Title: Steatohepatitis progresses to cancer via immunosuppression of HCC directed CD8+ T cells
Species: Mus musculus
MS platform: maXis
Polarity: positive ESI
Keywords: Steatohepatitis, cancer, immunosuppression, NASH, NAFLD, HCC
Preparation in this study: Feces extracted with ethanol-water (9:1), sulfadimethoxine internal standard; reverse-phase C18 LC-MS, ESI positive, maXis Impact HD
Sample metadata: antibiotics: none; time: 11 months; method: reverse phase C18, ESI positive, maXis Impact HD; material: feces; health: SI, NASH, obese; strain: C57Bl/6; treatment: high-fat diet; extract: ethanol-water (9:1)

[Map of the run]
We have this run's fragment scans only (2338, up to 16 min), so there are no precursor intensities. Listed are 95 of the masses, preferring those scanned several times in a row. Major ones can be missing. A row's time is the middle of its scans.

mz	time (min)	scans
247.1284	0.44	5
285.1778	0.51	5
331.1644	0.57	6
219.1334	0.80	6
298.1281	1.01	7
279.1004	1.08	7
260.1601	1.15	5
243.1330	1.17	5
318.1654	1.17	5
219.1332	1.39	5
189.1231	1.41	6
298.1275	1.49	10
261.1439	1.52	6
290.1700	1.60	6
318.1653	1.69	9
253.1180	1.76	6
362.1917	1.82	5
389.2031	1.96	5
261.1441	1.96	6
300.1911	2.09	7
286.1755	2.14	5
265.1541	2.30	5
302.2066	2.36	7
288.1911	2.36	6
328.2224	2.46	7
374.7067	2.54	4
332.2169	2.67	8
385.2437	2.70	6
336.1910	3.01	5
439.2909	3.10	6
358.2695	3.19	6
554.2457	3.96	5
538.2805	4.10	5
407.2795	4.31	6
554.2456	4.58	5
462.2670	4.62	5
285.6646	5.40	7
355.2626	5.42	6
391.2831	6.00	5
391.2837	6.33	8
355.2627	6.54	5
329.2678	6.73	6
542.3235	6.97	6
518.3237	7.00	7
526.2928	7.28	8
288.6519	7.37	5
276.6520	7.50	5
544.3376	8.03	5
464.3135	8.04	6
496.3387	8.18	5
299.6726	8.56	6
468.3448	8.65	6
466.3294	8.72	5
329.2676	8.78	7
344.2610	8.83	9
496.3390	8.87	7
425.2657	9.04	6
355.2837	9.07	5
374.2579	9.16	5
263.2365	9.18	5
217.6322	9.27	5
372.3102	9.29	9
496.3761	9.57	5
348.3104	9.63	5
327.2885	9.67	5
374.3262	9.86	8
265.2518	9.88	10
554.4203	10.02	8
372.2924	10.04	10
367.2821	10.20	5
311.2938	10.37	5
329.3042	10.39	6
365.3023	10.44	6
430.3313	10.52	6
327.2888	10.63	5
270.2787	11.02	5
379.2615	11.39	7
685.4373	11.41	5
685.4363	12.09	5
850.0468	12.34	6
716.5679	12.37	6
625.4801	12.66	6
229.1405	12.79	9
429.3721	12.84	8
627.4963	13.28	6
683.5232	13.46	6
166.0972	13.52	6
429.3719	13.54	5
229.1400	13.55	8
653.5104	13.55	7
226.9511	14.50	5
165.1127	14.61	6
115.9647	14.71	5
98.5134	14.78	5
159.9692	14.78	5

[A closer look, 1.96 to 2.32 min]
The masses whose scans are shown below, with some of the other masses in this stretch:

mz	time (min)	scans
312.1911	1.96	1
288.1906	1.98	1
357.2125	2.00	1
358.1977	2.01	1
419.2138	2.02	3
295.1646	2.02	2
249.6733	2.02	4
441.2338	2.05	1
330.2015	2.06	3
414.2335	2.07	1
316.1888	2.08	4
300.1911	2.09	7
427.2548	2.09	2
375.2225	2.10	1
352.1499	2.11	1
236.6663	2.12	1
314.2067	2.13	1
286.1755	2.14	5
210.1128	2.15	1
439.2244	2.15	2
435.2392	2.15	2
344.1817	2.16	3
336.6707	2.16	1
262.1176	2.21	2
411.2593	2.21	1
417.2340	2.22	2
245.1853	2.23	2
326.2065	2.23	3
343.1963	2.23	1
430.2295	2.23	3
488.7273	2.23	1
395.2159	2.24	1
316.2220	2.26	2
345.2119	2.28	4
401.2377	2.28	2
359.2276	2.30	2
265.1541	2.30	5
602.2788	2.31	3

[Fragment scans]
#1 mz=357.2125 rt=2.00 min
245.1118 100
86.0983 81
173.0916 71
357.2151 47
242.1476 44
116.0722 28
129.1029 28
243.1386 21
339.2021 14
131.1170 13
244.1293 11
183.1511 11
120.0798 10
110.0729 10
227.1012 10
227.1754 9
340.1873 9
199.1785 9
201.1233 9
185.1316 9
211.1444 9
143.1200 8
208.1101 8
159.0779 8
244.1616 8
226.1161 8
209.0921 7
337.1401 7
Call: C16H29N4O5+; most likely C16H28N4O5 as [M+H]+. No structure assigned.

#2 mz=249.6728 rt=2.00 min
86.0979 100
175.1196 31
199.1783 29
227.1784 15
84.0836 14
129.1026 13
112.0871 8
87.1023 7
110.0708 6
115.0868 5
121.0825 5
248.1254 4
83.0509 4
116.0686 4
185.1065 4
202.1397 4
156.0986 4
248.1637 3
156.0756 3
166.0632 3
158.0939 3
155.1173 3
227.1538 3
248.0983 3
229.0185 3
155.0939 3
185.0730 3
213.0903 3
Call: No confident match or formula.

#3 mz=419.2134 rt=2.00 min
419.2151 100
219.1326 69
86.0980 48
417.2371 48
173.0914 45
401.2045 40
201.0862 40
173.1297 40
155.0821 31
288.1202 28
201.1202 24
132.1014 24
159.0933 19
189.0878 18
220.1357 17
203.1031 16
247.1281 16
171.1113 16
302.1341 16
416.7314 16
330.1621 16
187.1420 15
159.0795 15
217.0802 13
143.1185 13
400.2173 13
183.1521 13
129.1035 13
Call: Composition C17H31N4O8+; not identified further. This scan alone may not settle the call.

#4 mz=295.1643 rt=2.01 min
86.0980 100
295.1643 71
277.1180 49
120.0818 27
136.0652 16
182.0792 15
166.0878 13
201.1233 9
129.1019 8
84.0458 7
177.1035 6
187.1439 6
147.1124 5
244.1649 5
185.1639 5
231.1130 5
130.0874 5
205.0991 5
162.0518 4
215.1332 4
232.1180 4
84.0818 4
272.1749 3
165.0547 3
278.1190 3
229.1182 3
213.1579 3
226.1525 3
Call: Composition C15H23N2O4+; not identified further. This scan alone may not settle the call. Some main peaks are unassigned, so the spectrum may be mixed.

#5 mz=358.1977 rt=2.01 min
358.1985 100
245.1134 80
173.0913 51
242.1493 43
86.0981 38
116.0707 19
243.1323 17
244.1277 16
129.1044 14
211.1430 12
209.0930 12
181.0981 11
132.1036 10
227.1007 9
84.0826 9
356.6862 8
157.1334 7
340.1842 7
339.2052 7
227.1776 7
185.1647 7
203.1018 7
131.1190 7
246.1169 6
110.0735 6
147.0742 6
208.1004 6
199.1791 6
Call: Best ion formula, uncertain: C16H28N3O6+. This scan alone may not settle the call.
Chance of each structure for C16H27N3O6 [M+H]+: Pro-Glu-Ile, CCC(C)C(NC(=O)C(CCC(=O)O)NC(=O)C1CCCN1)C(=O)O (13%); other (87%)
Peak assignments: 358.1985 = precursor; 245.1134 = C10H17N2O5+; 242.1493 = C11H20N3O3+; 209.0930 = C10H13N2O3+; 185.1647 = C10H21N2O+; 181.0981 = C9H13N2O2+; 173.0913 = C7H13N2O3+; 157.1334 = C8H17N2O+; 116.0707 = C5H10NO2+

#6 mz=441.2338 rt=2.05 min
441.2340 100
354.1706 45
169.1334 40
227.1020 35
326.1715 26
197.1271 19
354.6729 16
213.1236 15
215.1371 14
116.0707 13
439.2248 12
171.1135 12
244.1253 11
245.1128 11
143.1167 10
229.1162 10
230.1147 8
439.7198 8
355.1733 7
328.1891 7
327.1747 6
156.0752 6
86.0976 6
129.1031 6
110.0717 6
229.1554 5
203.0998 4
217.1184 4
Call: C20H33N4O7+; most likely C20H32N4O7 as [M+H]+. No structure assigned. This scan alone may not settle the call.
Peak assignments: 441.2340 = precursor; 326.1715 = C15H24N3O5+; 245.1128 = C10H17N2O5+; 229.1554 = C11H21N2O3+; 227.1020 = C10H15N2O4+; 217.1184 = C9H17N2O4+; 213.1236 = C10H17N2O3+; 171.1135 = C8H15N2O2+; 169.1334 = C9H17N2O+; 129.1031 = C6H13N2O+; 116.0707 = C5H10NO2+; 110.0717 = C5H8N3+

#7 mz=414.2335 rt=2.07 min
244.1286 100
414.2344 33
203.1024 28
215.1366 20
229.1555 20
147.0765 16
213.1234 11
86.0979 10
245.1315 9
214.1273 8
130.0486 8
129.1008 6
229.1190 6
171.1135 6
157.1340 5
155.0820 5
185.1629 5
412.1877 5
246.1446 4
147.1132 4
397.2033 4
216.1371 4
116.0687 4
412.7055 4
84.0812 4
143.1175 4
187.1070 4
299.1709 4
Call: C18H32N5O6+; most likely C18H31N5O6 as [M+H]+. No structure assigned.
Peak assignments: 414.2344 = precursor; 246.1446 = C10H20N3O4+; 244.1286 = C10H18N3O4+; 229.1555 = C11H21N2O3+; 229.1190 = C10H17N2O4+; 213.1234 = C10H17N2O3+; 203.1024 = C8H15N2O4+; 171.1135 = C8H15N2O2+; 157.1340 = C8H17N2O+; 155.0820 = C7H11N2O2+; 147.1132 = C6H15N2O2+; 147.0765 = C5H11N2O3+

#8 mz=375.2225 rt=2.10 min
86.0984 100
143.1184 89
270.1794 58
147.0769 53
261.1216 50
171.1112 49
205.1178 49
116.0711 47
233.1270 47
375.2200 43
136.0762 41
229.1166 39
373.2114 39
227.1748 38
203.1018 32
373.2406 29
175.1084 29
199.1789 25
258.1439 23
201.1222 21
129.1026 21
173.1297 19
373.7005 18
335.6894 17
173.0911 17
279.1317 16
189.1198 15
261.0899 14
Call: Best ion formula, uncertain: C16H31N4O6+. The call may need more than this one scan.
Peak assignments: 375.2200 = precursor; 258.1439 = C11H20N3O4+; 227.1748 = C12H23N2O2+; 205.1178 = C8H17N2O4+; 203.1018 = C8H15N2O4+; 175.1084 = C7H15N2O3+; 147.0769 = C5H11N2O3+; 143.1184 = C7H15N2O+; 136.0762 = C8H10NO+; 129.1026 = C6H13N2O+; 116.0711 = C5H10NO2+

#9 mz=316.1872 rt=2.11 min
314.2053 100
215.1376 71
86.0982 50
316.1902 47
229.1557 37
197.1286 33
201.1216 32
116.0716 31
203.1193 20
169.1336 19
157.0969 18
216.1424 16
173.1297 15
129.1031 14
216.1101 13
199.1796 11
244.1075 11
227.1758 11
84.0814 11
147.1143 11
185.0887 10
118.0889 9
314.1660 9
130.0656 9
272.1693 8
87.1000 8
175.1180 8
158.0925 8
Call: Composition C14H26N3O5+; not identified further. This scan alone may not settle the call.

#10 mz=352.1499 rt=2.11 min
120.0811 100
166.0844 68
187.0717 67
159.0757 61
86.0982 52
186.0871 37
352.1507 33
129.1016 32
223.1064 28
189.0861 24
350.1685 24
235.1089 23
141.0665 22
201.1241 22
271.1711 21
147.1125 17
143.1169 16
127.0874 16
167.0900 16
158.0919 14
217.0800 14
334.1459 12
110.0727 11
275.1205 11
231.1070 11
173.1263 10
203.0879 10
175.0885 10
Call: C16H22N3O6+; most likely C16H21N3O6 as [M+H]+. No structure assigned.
Chance of each structure for C16H21N3O6 [M+H]+: Glu-Gly-Phe, NC(CCC(=O)O)C(=O)NCC(=O)NC(Cc1ccccc1)C(=O)O (14%); Ala-Asp-Phe, CC(N)C(=O)NC(CC(=O)O)C(=O)NC(Cc1ccccc1)C(=O)O (14%); Asp-Ala-Phe, CC(NC(=O)C(N)CC(=O)O)C(=O)NC(Cc1ccccc1)C(=O)O (9%); Gly-Glu-Phe, NCC(=O)NC(CCC(=O)O)C(=O)NC(Cc1ccccc1)C(=O)O (8%); NC(CCC(=O)NCC(=O)O)C(=O)NC(Cc1ccccc1)C(=O)O (in silico) (3%); other (52%)
Peak assignments: 352.1507 = precursor; 235.1089 = C12H15N2O3+; 201.1241 = C9H17N2O3+; 187.0717 = C7H11N2O4+; 186.0871 = C7H12N3O3+; 159.0757 = C6H11N2O3+; 158.0919 = C6H12N3O2+; 147.1125 = C6H15N2O2+; 141.0665 = C6H9N2O2+; 129.1016 = C6H13N2O+; 127.0874 = C6H11N2O+; 120.0811 = C8H10N+

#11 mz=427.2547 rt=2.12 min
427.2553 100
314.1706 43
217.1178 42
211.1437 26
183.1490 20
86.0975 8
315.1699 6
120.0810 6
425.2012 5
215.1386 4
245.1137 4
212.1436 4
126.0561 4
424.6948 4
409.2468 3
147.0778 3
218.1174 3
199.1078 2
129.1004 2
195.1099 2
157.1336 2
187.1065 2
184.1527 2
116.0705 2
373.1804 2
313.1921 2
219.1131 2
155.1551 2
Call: C20H35N4O6+; most likely C20H34N4O6 as [M+H]+. No structure assigned.
Chance of each structure for C20H34N4O6 [M+H]+: CC(C)CC(N)C(=O)N1CCCC1C(=O)N1CCCC1C(=O)NC(C(=O)O)C(C)O (in silico) (12%); CCC(C)C(N)C(=O)N1CCCC1C(=O)N1CCCC1C(=O)NC(C(=O)O)C(C)O (in silico) (8%); other (80%)
Peak assignments: 427.2553 = precursor; 315.1699 = C18H23N2O3+; 314.1706 = C14H24N3O5+; 313.1921 = C19H25N2O2+; 245.1137 = C10H17N2O5+; 218.1174 = C13H16NO2+; 217.1178 = C9H17N2O4+; 215.1386 = C10H19N2O3+; 212.1436 = C15H18N+; 211.1437 = C11H19N2O2+; 199.1078 = C9H15N2O3+; 183.1490 = C10H19N2O+; 157.1336 = C8H17N2O+; 120.0810 = C8H10N+; 116.0705 = C5H10NO2+

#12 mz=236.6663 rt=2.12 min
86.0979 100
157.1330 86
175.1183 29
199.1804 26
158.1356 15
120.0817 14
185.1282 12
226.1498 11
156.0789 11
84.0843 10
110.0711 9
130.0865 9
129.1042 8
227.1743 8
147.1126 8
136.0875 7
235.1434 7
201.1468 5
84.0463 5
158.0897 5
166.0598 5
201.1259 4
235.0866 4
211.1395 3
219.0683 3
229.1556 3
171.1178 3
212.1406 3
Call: Not annotated.

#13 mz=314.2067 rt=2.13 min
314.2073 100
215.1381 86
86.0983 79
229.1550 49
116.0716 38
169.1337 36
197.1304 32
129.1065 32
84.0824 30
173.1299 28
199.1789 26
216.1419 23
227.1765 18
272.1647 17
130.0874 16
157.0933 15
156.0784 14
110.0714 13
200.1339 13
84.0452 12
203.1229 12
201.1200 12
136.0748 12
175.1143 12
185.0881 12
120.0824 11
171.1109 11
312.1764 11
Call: Composition C15H28N3O4+; not identified further. This scan alone may not settle the call.

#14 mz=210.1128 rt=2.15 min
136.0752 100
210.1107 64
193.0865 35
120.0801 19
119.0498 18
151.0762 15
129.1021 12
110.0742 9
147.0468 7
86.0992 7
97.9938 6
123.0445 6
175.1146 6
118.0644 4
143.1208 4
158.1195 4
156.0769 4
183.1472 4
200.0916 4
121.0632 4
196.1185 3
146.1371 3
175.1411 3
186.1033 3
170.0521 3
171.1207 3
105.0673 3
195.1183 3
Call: Mass differences fit NH3 to 193.0865, C3H9NO2 to 119.0498. Candidate ion formulas, none certain: C11H16NO3+ 0.56. The first would be C11H15NO3 as [M+H]+. If C11H16NO3+: assigned ions: 193.0865 C11H13O3+, 151.0762 C9H11O2+, 136.0752 C8H10NO+, 123.0445 C7H7O2+, 120.0801 C8H10N+, 119.0498 C8H7O+, 118.0644 C8H8N+. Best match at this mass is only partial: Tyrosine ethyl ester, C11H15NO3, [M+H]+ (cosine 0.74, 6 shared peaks).

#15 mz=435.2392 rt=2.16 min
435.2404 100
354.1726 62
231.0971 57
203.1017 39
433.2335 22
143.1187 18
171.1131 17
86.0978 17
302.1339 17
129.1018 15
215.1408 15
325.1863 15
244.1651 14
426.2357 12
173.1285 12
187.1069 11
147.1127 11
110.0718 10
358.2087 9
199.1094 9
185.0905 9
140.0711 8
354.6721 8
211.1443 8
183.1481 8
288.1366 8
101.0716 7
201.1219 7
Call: Small ions: 173.1285 C8H17N2O2+, 171.1131 C8H15N2O2+, 147.1127 C6H15N2O2+, 143.1187 C7H15N2O+, 140.0711 C7H10NO2+, 101.0716 C4H9N2O+.

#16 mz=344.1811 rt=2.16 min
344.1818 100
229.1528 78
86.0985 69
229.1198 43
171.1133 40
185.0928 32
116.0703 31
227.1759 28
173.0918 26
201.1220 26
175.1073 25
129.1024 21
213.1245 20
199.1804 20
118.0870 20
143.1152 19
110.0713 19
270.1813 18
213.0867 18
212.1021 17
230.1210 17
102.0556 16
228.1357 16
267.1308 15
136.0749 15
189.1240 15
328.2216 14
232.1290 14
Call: Best ion formula, uncertain: C15H26N3O6+. This scan alone may not settle the call.
Peak assignments: 344.1818 = precursor; 270.1813 = C13H24N3O3+ (C2H2O3 lost); 232.1290 = C9H18N3O4+; 227.1759 = C12H23N2O2+; 213.1245 = C10H17N2O3+; 213.0867 = C9H13N2O4+; 199.1804 = C11H23N2O+; 189.1240 = C8H17N2O3+; 185.0928 = C8H13N2O3+; 175.1073 = C7H15N2O3+; 173.0918 = C7H13N2O3+; 171.1133 = C8H15N2O2+; 136.0749 = C8H10NO+; 129.1024 = C6H13N2O+; 118.0870 = C5H12NO2+; 116.0703 = C5H10NO2+; 110.0713 = C5H8N3+; 102.0556 = C4H8NO2+

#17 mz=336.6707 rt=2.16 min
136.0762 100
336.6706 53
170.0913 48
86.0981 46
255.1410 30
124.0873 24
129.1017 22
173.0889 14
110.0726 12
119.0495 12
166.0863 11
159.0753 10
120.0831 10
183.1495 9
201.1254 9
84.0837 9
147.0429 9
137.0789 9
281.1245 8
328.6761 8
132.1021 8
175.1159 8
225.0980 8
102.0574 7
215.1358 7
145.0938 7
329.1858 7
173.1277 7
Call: Small ions: 136.0762 C8H10NO+, 132.1021 C6H14NO2+, 124.0873 C6H10N3+. Commonly read as 136.0762 (tyrosine immonium), though other structures fit.

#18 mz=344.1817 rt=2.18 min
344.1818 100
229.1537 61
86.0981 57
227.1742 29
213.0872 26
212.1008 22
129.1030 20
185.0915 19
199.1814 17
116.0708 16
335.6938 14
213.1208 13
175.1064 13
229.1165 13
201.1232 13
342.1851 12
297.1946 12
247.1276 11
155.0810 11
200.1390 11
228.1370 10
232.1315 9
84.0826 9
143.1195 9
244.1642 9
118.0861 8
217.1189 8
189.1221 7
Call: Best ion formula, uncertain: C15H26N3O6+. This scan alone may not settle the call.

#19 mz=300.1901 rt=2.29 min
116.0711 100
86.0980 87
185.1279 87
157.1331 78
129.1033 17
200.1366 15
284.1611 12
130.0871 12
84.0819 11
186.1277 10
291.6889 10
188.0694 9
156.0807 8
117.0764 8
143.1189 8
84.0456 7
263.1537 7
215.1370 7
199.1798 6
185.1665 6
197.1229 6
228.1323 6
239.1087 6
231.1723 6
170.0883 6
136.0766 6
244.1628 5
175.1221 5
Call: C14H26N3O4+; most likely C14H25N3O4 as [M+H]+. No structure assigned. This scan alone may not settle the call.
Chance of each structure for C14H25N3O4 [M+H]+: Leu-Ala-Pro, CC(C)CC(N)C(=O)NC(C)C(=O)N1CCCC1C(=O)O (15%); Ala-Leu-Pro, CC(C)CC(NC(=O)C(C)N)C(=O)N1CCCC1C(=O)O (12%); Ala-Ile-Pro, CCC(C)C(NC(=O)C(C)N)C(=O)N1CCCC1C(=O)O (7%); Ile-Ala-Pro, CCC(C)C(N)C(=O)NC(C)C(=O)N1CCCC1C(=O)O (6%); other (60%)
Peak assignments: 284.1611 = C13H22N3O4+ (CH4 lost); 199.1798 = C11H23N2O+; 186.1277 = C13H16N+; 185.1279 = C9H17N2O2+; 157.1331 = C8H17N2O+; 156.0807 = C11H10N+; 143.1189 = C7H15N2O+; 136.0766 = C8H10NO+; 130.0871 = C6H12NO2+; 129.1033 = C6H13N2O+; 116.0711 = C5H10NO2+

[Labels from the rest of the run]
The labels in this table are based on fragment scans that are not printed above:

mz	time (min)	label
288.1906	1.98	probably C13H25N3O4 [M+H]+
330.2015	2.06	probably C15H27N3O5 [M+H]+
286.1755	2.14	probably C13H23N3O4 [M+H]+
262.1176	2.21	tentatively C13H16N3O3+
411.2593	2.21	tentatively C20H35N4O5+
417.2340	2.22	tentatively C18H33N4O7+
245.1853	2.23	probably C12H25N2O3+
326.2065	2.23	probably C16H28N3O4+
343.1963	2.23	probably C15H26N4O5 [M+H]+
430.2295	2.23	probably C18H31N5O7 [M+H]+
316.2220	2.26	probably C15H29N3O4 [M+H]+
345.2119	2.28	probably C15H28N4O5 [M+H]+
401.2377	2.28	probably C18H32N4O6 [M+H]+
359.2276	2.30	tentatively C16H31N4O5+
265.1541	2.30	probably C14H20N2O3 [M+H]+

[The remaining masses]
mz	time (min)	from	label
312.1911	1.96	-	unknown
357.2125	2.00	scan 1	probably C16H28N4O5 [M+H]+
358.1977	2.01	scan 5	tentatively C16H28N3O6+
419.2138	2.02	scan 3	probably C17H31N4O8+
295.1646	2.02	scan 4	probably C15H23N2O4+ (the spectrum may be mixed)
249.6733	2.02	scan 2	unknown
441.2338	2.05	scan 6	probably C20H32N4O7 [M+H]+
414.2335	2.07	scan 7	probably C18H31N5O6 [M+H]+
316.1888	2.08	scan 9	probably C14H26N3O5+
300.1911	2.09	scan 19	probably C14H25N3O4 [M+H]+
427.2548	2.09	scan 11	probably C20H34N4O6 [M+H]+
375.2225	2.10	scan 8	tentatively C16H31N4O6+
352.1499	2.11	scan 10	probably C16H21N3O6 [M+H]+
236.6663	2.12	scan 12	unknown
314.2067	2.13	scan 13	probably C15H28N3O4+
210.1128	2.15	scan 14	unknown
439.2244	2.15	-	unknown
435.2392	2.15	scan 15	unknown
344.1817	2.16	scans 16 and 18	tentatively C15H26N3O6+
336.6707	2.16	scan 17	unknown
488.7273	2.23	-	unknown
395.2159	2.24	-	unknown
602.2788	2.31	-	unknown